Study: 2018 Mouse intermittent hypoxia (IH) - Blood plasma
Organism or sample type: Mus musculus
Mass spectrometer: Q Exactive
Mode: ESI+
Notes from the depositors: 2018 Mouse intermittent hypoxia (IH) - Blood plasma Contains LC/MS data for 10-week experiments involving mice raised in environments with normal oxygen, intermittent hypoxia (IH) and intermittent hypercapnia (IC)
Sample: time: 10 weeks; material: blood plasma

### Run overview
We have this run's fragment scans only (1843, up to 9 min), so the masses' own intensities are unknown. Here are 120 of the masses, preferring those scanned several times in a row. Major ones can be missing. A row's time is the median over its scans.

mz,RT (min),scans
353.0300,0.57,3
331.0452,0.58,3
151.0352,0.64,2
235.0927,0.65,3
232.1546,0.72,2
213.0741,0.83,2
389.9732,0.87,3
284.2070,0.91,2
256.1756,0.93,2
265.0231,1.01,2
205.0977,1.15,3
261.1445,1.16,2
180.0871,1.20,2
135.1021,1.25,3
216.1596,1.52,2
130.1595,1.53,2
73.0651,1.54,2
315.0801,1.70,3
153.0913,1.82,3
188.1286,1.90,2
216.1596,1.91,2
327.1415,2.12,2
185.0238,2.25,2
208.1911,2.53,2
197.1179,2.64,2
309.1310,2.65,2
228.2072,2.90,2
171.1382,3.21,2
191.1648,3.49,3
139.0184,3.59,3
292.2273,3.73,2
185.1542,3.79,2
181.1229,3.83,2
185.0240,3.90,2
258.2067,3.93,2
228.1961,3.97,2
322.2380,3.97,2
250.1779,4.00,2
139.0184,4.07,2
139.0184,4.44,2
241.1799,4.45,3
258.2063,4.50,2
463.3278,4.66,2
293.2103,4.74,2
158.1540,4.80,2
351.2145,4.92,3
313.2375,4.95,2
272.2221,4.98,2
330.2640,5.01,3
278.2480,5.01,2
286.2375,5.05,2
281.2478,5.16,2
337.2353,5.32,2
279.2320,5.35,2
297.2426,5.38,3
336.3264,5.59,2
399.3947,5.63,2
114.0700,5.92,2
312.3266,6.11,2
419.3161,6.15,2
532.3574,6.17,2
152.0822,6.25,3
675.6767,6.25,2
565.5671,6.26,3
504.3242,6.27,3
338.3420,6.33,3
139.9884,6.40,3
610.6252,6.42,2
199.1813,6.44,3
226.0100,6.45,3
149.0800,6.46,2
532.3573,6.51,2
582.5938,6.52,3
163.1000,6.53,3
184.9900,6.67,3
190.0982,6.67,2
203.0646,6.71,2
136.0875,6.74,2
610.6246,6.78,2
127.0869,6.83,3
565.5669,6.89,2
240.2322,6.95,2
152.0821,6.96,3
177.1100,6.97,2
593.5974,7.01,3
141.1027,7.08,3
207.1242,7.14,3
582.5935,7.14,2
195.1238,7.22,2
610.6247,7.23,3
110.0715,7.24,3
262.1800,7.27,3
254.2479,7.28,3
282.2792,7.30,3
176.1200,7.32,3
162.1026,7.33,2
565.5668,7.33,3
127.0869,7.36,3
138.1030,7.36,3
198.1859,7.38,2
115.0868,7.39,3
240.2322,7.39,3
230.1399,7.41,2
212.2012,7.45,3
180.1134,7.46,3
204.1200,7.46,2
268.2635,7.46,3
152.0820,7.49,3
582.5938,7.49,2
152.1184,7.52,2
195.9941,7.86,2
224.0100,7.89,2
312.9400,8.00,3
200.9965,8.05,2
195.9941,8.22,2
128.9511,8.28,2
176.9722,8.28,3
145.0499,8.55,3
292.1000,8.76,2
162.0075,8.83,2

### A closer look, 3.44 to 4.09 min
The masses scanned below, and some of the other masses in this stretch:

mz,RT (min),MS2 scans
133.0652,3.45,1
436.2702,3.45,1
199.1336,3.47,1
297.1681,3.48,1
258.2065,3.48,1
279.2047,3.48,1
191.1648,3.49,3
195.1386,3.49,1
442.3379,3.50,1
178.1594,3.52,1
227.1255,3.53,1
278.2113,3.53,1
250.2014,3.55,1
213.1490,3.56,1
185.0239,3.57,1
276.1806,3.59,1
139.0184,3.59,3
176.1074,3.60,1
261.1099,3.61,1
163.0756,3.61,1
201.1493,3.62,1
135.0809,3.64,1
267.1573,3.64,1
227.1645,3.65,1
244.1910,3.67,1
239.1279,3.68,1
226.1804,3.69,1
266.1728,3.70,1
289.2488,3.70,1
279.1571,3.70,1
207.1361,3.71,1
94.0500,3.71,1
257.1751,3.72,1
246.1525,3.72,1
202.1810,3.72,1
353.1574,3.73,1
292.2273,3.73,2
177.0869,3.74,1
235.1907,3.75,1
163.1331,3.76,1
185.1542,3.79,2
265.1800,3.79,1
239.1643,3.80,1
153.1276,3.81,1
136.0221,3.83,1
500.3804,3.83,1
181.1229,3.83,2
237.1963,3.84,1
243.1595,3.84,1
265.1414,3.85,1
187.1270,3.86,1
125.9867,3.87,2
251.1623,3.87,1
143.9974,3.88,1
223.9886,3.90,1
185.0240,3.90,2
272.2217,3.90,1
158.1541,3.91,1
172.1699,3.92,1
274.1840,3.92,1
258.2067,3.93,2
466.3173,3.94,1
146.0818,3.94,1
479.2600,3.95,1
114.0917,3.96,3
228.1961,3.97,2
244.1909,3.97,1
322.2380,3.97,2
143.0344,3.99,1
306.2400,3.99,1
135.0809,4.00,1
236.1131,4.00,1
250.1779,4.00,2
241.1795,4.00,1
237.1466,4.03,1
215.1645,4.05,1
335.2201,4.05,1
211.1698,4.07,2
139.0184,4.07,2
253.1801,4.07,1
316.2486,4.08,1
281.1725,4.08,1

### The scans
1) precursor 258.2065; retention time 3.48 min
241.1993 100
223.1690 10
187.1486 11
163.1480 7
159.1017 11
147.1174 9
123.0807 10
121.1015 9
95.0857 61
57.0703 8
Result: Ion formula probably C14H28NO3+. Confidence 0.81.
Peak formulas, by exact mass:
  57.0703 C4H9+
  95.0857 C7H11+
  121.1015 C9H13+
  123.0807 C8H11O+
  147.1174 C11H15+
  159.1017 C8H15O3+
  163.1480 C12H19+
  187.1486 C14H19+
  223.1690 C14H23O2+

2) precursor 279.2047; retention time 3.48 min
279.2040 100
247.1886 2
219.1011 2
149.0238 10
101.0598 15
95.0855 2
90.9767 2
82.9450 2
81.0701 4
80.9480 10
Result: Low-mass fragments fit 101.0598 C5H9O2+, 95.0855 C7H11+, 81.0701 C6H9+. Formula: undetermined. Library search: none.

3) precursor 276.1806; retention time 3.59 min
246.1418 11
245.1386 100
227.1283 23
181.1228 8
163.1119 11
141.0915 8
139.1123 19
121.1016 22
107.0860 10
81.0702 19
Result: Ion formula probably C13H26NO5+. Confidence 0.82.
Peak formulas, by exact mass:
  81.0702 C6H9+
  107.0860 C8H11+
  121.1016 C9H13+
  139.1123 C9H15O+
  141.0915 C8H13O2+
  163.1119 C11H15O+
  181.1228 C11H17O2+
  227.1283 C12H19O4+
  245.1386 C12H21O5+

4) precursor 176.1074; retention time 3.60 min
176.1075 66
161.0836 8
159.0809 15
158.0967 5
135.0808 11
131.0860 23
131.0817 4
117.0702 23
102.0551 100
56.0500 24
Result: Ion formula probably C11H14NO+.

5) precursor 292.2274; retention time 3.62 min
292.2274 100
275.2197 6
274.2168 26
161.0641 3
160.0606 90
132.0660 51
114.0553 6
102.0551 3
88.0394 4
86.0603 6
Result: Ion formula probably C18H30NO2+. Much of the strong signal is not assigned to this ion.

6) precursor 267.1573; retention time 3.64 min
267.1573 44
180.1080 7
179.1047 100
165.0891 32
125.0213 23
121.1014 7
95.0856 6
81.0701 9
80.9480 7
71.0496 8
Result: Low-mass fragments fit 95.0856 C7H11+, 81.0701 C6H9+, 71.0496 C4H7O+. Tentative formulas, best first: C13H24NaO4+, score 0.14. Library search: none.

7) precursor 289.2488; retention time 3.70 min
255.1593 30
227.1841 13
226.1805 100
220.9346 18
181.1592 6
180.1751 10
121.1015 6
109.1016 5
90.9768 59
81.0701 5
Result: Low-mass fragments fit 109.1016 C8H13+, 81.0701 C6H9+. Formula: undetermined. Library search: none.

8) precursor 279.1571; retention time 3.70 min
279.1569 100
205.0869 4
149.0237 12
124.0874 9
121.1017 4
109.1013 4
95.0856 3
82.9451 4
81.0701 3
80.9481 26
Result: Ion formula C14H24NaO4+; adduct and structure open. Another ion of the same compound would help confirm this.

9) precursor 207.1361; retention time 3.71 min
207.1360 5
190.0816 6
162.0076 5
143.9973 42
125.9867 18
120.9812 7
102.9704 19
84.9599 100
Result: Ion formula probably C11H20NaO2+. Another ion of the same compound would help confirm this. Much of the strong signal is not assigned to this ion.

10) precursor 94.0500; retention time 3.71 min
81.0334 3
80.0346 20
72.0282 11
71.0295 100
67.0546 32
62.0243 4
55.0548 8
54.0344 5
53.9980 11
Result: Formula: undetermined. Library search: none.

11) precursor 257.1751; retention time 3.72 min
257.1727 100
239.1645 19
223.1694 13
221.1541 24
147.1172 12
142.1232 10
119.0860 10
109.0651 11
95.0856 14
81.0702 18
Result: Mass differences fit H2O to 239.1645, 2 H2O to 221.1541. Low-mass fragments fit 109.0651 C7H9O+, 95.0856 C7H11+, 81.0702 C6H9+. Formula: undetermined. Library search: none.

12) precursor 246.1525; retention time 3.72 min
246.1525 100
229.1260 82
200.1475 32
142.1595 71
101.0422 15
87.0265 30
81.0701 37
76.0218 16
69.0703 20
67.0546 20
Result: Likely 2-octyl-1,3-thiazolidine-4-carboxylic acid, CCCCCCCCC1NC(C(=O)O)CS1 (C12H23NO2S, [M+H]+). Confidence 0.70.
Candidates for C12H23NO2S [M+H]+, with the chance of each:
  2-octyl-1,3-thiazolidine-4-carboxylic acid, CCCCCCCCC1NC(C(=O)O)CS1, p=0.70
  something else, p=0.30
Peak formulas, by exact mass:
  67.0546 C5H7+
  69.0703 C5H9+
  76.0218 C2H6NS+
  81.0701 C6H9+
  87.0265 C4H7S+
  101.0422 C5H9S+
  142.1595 C9H20N+
  200.1475 C11H22NS+
  229.1260 C12H21O2S+
  246.1525 precursor

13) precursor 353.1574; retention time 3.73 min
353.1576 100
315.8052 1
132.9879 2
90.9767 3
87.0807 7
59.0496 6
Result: Ion formula probably C16H26NaO7+. Confidence 0.52.
Candidates for C16H26O7 [M+Na]+, with the chance of each:
  C=C(CC(=O)OCCCOCC)C(=O)OCC(=O)OC(C)(C)C, p=0.11
  something else, p=0.89
Peak formulas, by exact mass:
  59.0496 C3H7O+
  87.0807 C5H11O+
  353.1576 precursor

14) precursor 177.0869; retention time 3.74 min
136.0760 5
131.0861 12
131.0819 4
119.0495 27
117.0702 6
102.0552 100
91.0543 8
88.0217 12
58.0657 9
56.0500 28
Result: Tentatively Ethylenediaminediacetic acid, O=C(O)CNCCNCC(=O)O (C6H12N2O4, [M+H]+). This scan alone may not settle the call. Confidence 0.55.
Candidates for C6H12N2O4 [M+H]+, with the chance of each:
  Ethylenediaminediacetic acid, O=C(O)CNCCNCC(=O)O, p=0.55
  2-amino-3-(carboxymethylamino)butanoic acid, CC(NCC(=O)O)C(N)C(=O)O, p=0.09
  2-amino-4-(2-aminoacetyl)oxybutanoic acid, NCC(=O)OCCC(N)C(=O)O, p=0.05
  something else, p=0.31
Peak formulas, by exact mass:
  56.0500 C3H6N+
  58.0657 C3H8N+
  102.0552 C4H8NO2+
  131.0819 C5H11N2O2+

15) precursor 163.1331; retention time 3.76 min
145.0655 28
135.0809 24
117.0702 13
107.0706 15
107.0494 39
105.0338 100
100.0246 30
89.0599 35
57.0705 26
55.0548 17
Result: Ion C8H19O3+, likely [M+H]+ of C8H18O3; structure open. Much of the strong signal is not assigned to this ion.

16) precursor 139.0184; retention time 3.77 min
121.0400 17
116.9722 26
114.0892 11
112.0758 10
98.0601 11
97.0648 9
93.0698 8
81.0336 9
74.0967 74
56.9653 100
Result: Formula: undetermined. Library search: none.

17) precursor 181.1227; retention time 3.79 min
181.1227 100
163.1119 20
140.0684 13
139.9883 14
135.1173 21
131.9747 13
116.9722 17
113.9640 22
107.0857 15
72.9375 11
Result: Ion formula C11H17O2+; adduct and structure open.

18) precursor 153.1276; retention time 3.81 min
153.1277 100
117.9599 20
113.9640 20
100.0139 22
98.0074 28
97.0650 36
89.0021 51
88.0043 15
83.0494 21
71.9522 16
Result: Ion formula C10H17O+; adduct and structure open. Much of the strong signal is not assigned to this ion.

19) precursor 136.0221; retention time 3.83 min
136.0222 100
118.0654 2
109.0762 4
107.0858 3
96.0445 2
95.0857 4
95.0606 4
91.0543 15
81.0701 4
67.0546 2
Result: Formula: undetermined. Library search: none.

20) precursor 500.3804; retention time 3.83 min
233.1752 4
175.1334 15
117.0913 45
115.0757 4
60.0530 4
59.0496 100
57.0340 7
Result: Likely PPG (8), CC(O)COC(C)COC(C)COC(C)COC(C)COC(C)COC(C)COC(C)CO (C24H50O9, [M+NH4]+). Confidence 0.72. Likely class: Organooxygen compounds.
Candidates for C24H50O9 [M+NH4]+, with the chance of each:
  PPG (8), CC(O)COC(C)COC(C)COC(C)COC(C)COC(C)COC(C)COC(C)CO, p=0.72
  CC(O)COC(C)COC(C)COC(C)COCC(C)OCC(C)OCC(C)OCC(C)O, p=0.06
  something else, p=0.22
Peak formulas, by exact mass:
  57.0340 C3H5O+
  59.0496 C3H7O+
  115.0757 C6H11O2+
  117.0913 C6H13O2+
  175.1334 C9H19O3+
  233.1752 C12H25O4+

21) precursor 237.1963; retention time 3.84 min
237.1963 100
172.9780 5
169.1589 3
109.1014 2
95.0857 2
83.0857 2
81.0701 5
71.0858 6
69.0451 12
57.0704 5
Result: Ion C14H25N2O+, likely [M+H]+ of C14H24N2O; structure open. Confidence 0.89.
Candidates for C14H24N2O [M+H]+, with the chance of each:
  CCCCCCCCC(=O)CCn1ccnc1 (in silico), p=0.22
  something else, p=0.78
Peak formulas, by exact mass:
  57.0704 C4H9+
  69.0451 C3H5N2+
  71.0858 C5H11+
  81.0701 C6H9+
  83.0857 C6H11+
  95.0857 C7H11+
  109.1014 C8H13+
  169.1589 C11H21O+
  237.1963 precursor

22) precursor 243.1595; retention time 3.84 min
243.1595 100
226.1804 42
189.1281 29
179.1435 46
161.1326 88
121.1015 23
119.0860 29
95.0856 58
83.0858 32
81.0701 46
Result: Ion C13H23O4+, likely [M+H]+ of C13H22O4; structure open. Confidence 0.93.
Peak formulas, by exact mass:
  81.0701 C6H9+
  83.0858 C6H11+
  95.0856 C7H11+
  119.0860 C9H11+
  121.1015 C9H13+
  161.1326 C12H17+
  179.1435 C12H19O+
  189.1281 C13H17O+
  243.1595 precursor

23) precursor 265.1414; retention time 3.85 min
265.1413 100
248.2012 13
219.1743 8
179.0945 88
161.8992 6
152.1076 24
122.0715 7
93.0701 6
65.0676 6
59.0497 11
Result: Elutes with scan 22, and together they fit one molecule, C13H22O4, as [M+H]+ there and [M+Na]+ here. So this ion is probably C13H22NaO4+.

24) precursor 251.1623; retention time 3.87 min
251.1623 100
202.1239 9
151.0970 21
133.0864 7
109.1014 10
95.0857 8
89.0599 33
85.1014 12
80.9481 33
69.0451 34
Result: Low-mass fragments fit 151.0970 C6H15O4+, 133.0864 C6H13O3+, 109.1014 C8H13+, 95.0857 C7H11+, 89.0599 C4H9O2+, 85.1014 C6H13+. Commonly read as 133.0864 (polyethylene glycol unit), 89.0599 (polyethylene glycol unit), though other structures fit. Formula: undetermined. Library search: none.

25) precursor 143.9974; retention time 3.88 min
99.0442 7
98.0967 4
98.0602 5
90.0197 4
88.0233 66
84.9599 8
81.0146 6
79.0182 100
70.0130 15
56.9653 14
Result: Low-mass fragments fit 79.0182 C5H3O+. Formula: undetermined. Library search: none.

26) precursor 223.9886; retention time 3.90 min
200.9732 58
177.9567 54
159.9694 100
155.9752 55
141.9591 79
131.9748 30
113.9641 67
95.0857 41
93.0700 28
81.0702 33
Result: Likely inorganic or metal-containing ion. This scan alone may not settle the call. Confidence 0.78.

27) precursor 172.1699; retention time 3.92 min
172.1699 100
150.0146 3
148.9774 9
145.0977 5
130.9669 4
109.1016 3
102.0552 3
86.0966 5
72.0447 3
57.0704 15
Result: Ion C10H22NO+, likely [M+H]+ of C10H21NO; structure open. Confidence 0.86.
Candidates for C10H21NO [M+H]+, with the chance of each:
  N,N-Dimethyloctanamide, CCCCCCCC(=O)N(C)C, p=0.26
  something else, p=0.74
Peak formulas, by exact mass:
  57.0704 C4H9+
  72.0447 C3H6NO+
  86.0966 C5H12N+
  109.1016 C8H13+
  172.1699 precursor

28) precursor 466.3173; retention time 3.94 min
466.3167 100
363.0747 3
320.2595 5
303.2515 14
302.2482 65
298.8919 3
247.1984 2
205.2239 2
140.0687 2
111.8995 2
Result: Ion formula probably C26H44NO6+. This scan alone may not settle the call. Confidence 0.72.
Peak formulas, by exact mass:
  302.2482 C20H32NO+
  320.2595 C20H34NO2+
  466.3167 precursor

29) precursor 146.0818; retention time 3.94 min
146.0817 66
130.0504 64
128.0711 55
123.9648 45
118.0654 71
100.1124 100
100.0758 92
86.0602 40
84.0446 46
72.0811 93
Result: Ion C6H12NO3+, likely [M+H]+ of C6H11NO3; structure open. Confidence 0.89.
Peak formulas, by exact mass:
  72.0811 C4H10N+
  84.0446 C4H6NO+
  86.0602 C4H8NO+
  100.0758 C5H10NO+
  128.0711 C6H10NO2+
  130.0504 C5H8NO3+
  146.0817 precursor

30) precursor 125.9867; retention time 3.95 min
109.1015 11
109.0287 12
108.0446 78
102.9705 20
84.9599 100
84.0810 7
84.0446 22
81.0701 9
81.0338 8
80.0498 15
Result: Probably not a sample metabolite as such: calcium adduct ion, CaC3H4NO2+. Confidence 0.65.

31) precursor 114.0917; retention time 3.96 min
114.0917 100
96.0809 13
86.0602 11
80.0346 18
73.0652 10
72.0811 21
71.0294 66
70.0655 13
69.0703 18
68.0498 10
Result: Ion C6H12NO+, likely [M+H]+ of C6H11NO; structure open. Confidence 0.75.
Peak formulas, by exact mass:
  68.0498 C4H6N+
  69.0703 C5H9+
  70.0655 C4H8N+
  72.0811 C4H10N+
  73.0652 C4H9O+
  86.0602 C4H8NO+
  96.0809 C6H10N+
  114.0917 precursor

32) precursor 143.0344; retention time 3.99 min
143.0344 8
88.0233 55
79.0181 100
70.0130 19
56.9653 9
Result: Mass differences fit CH2O2 + H2O to 79.0181. Low-mass fragments fit 79.0181 C5H3O+. Formula: undetermined. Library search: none.

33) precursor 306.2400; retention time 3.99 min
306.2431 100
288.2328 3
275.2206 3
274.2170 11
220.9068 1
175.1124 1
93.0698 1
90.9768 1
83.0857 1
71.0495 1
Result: Low-mass fragments fit 93.0698 C7H9+, 83.0857 C6H11+, 71.0495 C4H7O+. Formula: undetermined. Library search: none.

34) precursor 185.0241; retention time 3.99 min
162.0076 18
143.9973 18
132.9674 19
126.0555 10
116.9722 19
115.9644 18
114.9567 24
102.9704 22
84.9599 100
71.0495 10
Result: Likely inorganic or metal-containing ion. Confidence 0.80.

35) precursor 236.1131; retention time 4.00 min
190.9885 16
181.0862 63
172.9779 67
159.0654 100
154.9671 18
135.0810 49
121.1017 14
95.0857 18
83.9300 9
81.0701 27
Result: Ion formula probably C9H18NO6+. This scan alone may not settle the call. Much of the strong signal is not assigned to this ion.

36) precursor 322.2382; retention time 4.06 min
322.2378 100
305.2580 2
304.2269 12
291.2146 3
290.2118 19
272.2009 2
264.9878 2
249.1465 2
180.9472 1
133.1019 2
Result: Ion C19H32NO3+, likely [M+H]+ of C19H31NO3; structure open. Confidence 0.73.
Peak formulas, by exact mass:
  133.1019 C10H13+
  272.2009 C18H26NO+
  290.2118 C18H28NO2+
  304.2269 C19H30NO2+
  322.2378 precursor

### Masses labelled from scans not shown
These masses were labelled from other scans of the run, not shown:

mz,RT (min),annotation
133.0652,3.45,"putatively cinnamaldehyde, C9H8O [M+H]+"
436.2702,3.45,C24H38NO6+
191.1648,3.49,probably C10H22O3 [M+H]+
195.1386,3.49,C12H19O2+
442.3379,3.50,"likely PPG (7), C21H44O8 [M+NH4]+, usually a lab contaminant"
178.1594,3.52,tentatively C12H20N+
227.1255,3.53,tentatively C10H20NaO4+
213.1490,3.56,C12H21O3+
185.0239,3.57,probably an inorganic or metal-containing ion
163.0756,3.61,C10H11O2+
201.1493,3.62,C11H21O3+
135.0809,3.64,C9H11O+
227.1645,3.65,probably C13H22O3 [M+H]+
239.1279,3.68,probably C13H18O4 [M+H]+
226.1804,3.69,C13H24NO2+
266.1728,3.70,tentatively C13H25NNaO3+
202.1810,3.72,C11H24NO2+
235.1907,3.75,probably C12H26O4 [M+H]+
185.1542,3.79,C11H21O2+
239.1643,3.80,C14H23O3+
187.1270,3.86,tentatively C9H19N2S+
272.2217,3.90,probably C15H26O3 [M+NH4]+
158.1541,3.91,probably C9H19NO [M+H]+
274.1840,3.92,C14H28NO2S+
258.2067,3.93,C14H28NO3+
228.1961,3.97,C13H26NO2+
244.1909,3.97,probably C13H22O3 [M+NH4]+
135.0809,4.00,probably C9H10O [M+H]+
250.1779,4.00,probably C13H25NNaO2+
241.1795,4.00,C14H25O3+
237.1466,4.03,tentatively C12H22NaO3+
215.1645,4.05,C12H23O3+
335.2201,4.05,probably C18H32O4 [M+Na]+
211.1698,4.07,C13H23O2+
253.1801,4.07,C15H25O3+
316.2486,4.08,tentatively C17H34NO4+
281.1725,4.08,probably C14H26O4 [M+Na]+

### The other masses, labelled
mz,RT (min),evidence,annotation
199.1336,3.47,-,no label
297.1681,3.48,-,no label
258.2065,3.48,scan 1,tentatively C14H28NO3+
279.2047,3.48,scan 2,no label
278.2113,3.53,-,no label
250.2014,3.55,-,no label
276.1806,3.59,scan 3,tentatively C13H26NO5+
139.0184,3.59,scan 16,no label
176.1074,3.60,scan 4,tentatively C11H14NO+
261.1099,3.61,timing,probably [M+Na]+ of the molecule that gives 239.1279 (C13H18O4)
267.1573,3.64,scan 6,no label
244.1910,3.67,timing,probably [M+NH4]+ of the molecule that gives 227.1645 (C13H22O3)
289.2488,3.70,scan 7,no label
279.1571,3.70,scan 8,probably C14H24NaO4+
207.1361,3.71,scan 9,tentatively C11H20NaO2+ (the spectrum may be mixed)
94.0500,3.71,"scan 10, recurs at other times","no label (perhaps background, or a peak's tail)"
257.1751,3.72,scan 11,no label
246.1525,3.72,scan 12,"likely 2-octyl-1,3-thiazolidine-4-carboxylic acid, C12H23NO2S [M+H]+"
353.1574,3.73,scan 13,tentatively C16H26NaO7+
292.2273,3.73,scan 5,tentatively C18H30NO2+ (the spectrum may be mixed)
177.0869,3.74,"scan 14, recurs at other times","tentatively Ethylenediaminediacetic acid, C6H12N2O4 [M+H]+ (perhaps background, or a peak's tail)"
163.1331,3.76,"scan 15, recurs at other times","probably C8H18O3 [M+H]+ (the spectrum may be mixed) (perhaps background, or a peak's tail)"
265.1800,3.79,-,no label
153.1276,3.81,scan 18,probably C10H17O+ (the spectrum may be mixed)
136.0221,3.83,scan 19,no label
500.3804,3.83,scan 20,"likely PPG (8), C24H50O9 [M+NH4]+, usually a lab contaminant"
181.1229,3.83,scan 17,probably C11H17O2+
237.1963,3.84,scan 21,probably C14H24N2O [M+H]+
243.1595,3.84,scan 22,probably C13H22O4 [M+H]+
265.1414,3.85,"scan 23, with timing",probably [M+Na]+ of the molecule that gives 243.1595 (C13H22O4)
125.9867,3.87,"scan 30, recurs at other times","probably a calcium adduct ion (perhaps background, or a peak's tail)"
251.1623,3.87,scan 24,no label
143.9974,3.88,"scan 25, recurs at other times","no label (perhaps background, or a peak's tail)"
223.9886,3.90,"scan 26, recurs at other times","probably an inorganic or metal-containing ion (perhaps background, or a peak's tail)"
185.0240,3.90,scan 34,probably an inorganic or metal-containing ion
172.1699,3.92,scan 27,probably C10H21NO [M+H]+
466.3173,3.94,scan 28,tentatively C26H44NO6+
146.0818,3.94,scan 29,probably C6H11NO3 [M+H]+
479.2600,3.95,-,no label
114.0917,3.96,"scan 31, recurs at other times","probably C6H11NO [M+H]+ (perhaps background, or a peak's tail)"
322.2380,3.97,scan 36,probably C19H31NO3 [M+H]+
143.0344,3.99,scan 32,no label
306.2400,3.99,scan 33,no label
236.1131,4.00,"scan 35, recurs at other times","tentatively C9H18NO6+ (the spectrum may be mixed) (perhaps background, or a peak's tail)"
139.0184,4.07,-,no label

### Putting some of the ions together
- At 3.65 min, 2 masses probably come from one molecule, C13H22O3: 227.1645 [M+H]+ and 244.1910 [M+NH4]+.
- At 3.68 min, 2 masses probably come from one molecule, C13H18O4: 239.1279 [M+H]+ and 261.1099 [M+Na]+.
- At 3.84 min, 2 masses probably come from one molecule, C13H22O4: 243.1595 [M+H]+ and 265.1414 [M+Na]+.